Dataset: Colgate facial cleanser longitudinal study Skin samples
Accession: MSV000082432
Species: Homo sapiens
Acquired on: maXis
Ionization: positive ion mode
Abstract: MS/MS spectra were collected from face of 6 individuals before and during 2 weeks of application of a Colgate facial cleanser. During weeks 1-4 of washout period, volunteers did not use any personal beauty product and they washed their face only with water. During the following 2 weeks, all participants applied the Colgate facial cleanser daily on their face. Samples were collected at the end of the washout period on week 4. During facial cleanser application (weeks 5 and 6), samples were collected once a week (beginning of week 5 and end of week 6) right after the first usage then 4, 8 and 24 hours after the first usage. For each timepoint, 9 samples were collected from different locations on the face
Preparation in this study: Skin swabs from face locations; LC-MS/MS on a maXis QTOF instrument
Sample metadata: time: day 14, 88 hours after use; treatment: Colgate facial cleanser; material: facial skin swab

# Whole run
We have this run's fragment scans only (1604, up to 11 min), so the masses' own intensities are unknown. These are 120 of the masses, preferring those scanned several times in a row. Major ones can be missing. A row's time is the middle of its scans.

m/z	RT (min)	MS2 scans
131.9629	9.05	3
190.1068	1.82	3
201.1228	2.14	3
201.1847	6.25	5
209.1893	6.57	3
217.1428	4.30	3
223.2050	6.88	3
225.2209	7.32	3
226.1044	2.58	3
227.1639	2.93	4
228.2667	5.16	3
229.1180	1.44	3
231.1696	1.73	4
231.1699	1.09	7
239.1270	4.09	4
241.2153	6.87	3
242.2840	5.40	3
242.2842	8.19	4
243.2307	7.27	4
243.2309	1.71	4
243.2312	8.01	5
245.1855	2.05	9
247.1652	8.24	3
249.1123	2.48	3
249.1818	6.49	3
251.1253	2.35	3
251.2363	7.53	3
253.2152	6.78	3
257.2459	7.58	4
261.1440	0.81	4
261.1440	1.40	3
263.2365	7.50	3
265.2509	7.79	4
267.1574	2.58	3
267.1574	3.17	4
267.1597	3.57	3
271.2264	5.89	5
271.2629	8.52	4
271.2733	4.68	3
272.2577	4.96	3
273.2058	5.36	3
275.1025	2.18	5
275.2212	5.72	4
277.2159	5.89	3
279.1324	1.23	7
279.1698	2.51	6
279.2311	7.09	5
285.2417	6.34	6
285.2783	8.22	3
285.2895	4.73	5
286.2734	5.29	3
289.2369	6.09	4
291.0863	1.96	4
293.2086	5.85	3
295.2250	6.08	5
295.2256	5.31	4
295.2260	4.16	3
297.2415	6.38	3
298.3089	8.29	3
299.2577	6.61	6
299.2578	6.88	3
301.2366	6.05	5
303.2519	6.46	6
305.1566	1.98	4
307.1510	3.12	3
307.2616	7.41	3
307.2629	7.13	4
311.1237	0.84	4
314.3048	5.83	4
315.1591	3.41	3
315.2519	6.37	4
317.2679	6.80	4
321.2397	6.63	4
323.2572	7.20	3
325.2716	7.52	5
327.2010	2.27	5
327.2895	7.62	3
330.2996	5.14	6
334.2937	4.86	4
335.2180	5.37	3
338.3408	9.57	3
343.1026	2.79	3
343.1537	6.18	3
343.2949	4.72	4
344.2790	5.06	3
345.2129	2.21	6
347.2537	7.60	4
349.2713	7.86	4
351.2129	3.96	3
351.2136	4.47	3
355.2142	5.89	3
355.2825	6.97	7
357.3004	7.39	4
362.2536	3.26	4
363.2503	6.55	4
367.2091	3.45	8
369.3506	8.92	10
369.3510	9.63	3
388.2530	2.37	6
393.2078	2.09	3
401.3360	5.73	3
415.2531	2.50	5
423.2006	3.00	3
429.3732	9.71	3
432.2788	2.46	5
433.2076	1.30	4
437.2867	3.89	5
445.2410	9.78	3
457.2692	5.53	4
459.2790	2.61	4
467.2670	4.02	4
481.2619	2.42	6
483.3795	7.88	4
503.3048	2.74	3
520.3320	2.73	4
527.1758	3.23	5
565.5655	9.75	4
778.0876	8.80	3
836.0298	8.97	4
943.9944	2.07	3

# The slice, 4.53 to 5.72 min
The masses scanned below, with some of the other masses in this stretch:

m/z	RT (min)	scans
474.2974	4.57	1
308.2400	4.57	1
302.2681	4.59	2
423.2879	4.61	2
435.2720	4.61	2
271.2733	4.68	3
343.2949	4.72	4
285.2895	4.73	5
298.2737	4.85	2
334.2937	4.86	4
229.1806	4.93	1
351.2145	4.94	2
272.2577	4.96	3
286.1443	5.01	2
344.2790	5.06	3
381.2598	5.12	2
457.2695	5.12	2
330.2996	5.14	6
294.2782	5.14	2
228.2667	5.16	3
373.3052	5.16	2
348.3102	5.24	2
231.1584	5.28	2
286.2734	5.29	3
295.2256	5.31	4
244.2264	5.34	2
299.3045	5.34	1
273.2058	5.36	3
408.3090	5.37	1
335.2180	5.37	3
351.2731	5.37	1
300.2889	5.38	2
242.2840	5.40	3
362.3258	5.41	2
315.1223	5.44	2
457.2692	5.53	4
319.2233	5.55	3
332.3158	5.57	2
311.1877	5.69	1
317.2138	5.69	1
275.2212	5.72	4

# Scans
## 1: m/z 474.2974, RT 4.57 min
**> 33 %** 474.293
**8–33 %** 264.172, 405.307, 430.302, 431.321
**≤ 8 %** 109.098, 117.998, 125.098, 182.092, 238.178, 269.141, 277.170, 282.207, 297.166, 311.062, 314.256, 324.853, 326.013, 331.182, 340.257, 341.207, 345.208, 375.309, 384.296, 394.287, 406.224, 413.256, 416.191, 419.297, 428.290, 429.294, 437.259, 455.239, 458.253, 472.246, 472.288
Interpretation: Mass differences fit CH2O2 to 428.290. No formula scored well. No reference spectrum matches.

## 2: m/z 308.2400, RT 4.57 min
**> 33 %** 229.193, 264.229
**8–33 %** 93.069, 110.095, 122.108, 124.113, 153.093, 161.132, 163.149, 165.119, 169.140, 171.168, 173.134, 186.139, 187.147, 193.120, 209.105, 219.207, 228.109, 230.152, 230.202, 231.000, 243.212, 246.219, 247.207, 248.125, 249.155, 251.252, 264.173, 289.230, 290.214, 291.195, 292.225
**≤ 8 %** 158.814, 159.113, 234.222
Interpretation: Low-mass fragments fit 163.149 C12H19+, 124.113 C8H14N+. No formula scored well. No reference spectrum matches.

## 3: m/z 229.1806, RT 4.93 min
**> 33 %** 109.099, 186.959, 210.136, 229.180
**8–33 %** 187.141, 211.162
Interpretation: Tentative composition C13H25O3+. This scan alone may not settle the call.

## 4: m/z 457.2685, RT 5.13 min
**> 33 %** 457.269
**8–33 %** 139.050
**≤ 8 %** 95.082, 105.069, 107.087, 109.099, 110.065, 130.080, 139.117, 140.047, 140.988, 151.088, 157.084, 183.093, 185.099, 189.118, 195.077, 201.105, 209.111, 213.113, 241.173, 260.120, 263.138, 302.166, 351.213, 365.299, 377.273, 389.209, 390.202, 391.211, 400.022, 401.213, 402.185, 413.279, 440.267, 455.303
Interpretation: Mass differences fit CO2 to 413.279. Low-mass fragments fit 107.087 C8H11+. No formula scored well. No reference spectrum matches.

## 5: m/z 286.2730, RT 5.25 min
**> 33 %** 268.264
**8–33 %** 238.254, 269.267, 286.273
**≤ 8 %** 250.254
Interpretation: Tentatively 1-aminoheptadec-3-ene-1,2-diol, CCCCCCCCCCCCCC=CC(O)C(N)O or a related isomer (C17H35NO2, [M+H]+).
Fragment ions:
  238.254 = C16H32N+
  250.254 = C17H32N+
  268.264 = C17H34NO+
  286.273 = C17H36NO2+ precursor

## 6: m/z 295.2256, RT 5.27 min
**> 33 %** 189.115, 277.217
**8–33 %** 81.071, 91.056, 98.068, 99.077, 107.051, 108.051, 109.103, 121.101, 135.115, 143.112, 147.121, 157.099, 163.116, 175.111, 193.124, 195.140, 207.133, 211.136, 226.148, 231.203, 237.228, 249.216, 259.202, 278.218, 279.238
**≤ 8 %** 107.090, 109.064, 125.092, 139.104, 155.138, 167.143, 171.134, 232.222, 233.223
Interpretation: Low-mass fragments fit 121.101 C9H13+, 81.071 C6H9+. No formula scored well. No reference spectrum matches.

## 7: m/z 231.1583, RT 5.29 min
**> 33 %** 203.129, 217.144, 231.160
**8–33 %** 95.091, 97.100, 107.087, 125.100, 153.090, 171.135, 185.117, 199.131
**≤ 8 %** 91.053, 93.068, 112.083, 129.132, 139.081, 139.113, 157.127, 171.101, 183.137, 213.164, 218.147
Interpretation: C12H23O4+; most likely C12H22O4 as [M+H]+. No structure assigned. This scan alone may not settle the call.
Fragment ions:
  91.053 = C7H7+
  153.090 = C9H13O2+
  171.101 = C9H15O3+
  183.137 = C11H19O2+
  185.117 = C10H17O3+
  199.131 = C11H19O3+
  203.129 = C10H19O4+
  217.144 = C11H21O4+
  231.160 = C12H23O4+ precursor
Ranked candidates for C12H22O4 [M+H]+:
  9-O-ethyl 1-O-methyl nonanedioate, CCOC(=O)CCCCCCCC(=O)OC (22%)
  10-ethoxy-10-oxodecanoic acid, CCOC(=O)CCCCCCCCC(=O)O (4%)
  something else (74%)

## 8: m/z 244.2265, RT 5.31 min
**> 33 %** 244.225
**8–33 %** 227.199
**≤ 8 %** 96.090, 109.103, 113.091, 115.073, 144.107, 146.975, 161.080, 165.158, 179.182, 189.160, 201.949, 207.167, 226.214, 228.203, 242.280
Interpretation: The ion is C14H30NO2+.

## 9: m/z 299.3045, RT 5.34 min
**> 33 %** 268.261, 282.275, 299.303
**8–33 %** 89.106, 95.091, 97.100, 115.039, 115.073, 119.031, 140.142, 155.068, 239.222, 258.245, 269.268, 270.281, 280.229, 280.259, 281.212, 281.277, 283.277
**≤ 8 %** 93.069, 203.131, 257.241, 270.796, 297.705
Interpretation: The ion is C18H39N2O+. This scan alone may not settle the call.

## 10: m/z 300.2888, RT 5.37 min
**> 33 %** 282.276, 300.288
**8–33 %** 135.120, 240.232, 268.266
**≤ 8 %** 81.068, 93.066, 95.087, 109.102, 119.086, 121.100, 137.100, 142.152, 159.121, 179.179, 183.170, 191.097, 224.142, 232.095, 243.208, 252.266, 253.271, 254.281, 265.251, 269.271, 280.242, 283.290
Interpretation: The ion is C18H38NO2+. This scan alone may not settle the call.

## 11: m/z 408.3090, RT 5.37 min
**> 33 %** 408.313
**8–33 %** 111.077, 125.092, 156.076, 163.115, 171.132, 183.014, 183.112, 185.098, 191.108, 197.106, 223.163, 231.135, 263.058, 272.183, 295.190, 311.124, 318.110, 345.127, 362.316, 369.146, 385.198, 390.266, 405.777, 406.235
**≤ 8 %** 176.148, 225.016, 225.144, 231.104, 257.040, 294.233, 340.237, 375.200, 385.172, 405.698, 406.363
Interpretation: Tentative composition C24H42NO4+. This scan alone may not settle the call.

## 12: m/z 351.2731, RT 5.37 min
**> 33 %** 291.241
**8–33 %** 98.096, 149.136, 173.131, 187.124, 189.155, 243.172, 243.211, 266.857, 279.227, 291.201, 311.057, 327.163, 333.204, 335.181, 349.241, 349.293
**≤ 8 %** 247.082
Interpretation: Tentative composition C18H39O6+. This scan alone may not settle the call. Much of the strong signal is not assigned to this ion.

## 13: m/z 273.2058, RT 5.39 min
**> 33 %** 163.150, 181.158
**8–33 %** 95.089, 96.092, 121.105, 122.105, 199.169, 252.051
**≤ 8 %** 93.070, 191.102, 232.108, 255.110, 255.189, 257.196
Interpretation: The ion is C15H29O4+. This scan alone may not settle the call.
Fragment ions:
  93.070 = C7H9+
  181.158 = C12H21O+
  199.169 = C12H23O2+

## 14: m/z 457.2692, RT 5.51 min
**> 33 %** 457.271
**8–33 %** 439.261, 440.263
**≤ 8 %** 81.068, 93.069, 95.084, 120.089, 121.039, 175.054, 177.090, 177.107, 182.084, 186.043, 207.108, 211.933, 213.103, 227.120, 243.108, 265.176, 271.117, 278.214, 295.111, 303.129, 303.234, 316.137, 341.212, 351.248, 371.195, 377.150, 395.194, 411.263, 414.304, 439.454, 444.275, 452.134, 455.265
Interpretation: Tentative composition C26H37N2O5+.
Fragment ions:
  93.069 = C7H9+
  121.039 = C6H5N2O+
  177.090 = C11H13O2+
  213.103 = C13H13N2O+
  265.176 = C11H25N2O5+
  341.212 = C22H29O3+
  371.195 = C21H27N2O4+
  395.194 = C23H27N2O4+
  411.263 = C25H35N2O3+
  439.261 = C26H35N2O4+

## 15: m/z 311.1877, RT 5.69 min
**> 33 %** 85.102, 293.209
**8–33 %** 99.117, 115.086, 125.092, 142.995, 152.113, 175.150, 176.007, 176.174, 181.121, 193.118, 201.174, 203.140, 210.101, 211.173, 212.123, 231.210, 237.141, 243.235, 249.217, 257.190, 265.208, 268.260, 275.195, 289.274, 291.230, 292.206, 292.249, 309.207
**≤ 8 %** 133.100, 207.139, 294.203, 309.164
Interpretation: Low-mass fragments fit 115.086 C5H11N2O+, 99.117 C7H15+, 85.102 C6H13+. No formula scored well. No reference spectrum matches.

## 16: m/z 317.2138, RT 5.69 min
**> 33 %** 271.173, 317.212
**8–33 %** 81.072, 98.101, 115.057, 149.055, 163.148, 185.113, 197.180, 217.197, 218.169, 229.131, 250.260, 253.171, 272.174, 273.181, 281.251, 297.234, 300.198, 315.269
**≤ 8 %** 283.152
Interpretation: Mass differences fit C2H6O to 271.173. Low-mass fragments fit 163.148 C12H19+. No formula scored well. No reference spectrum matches.

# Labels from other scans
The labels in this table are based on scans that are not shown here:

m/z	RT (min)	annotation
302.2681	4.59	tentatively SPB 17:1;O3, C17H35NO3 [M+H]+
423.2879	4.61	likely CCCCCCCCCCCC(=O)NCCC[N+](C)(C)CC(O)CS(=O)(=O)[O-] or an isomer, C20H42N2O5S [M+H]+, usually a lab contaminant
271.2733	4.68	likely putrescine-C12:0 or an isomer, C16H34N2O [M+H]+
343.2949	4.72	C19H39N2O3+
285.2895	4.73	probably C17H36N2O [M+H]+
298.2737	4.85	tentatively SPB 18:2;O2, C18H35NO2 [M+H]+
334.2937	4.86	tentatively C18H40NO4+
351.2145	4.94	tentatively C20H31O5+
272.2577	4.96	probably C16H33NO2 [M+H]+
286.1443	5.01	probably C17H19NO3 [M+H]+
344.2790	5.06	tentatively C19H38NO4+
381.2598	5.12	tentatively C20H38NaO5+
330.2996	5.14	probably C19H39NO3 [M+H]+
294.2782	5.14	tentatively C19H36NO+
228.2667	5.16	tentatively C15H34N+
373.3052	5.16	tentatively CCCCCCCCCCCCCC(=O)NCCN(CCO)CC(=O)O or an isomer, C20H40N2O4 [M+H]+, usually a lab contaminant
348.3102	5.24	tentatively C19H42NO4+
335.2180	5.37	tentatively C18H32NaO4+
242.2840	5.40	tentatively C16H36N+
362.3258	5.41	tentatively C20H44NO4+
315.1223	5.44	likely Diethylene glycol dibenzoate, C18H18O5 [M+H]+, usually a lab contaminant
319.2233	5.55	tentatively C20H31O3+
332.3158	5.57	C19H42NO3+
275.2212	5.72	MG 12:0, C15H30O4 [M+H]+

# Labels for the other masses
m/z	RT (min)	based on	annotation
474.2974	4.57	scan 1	no label
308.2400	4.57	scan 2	no label
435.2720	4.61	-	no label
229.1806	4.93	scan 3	tentatively C13H25O3+
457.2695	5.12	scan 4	no label
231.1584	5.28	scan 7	probably C12H22O4 [M+H]+
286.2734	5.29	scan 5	tentatively 1-aminoheptadec-3-ene-1,2-diol or an isomer, C17H35NO2 [M+H]+
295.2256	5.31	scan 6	no label
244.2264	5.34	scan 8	probably C14H30NO2+
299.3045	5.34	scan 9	probably C18H39N2O+
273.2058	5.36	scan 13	probably C15H29O4+
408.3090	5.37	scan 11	tentatively C24H42NO4+
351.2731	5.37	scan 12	tentatively C18H39O6+ (the spectrum may be mixed)
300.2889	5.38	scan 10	probably C18H38NO2+
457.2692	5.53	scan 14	tentatively C26H37N2O5+
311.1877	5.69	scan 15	no label
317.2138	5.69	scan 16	no label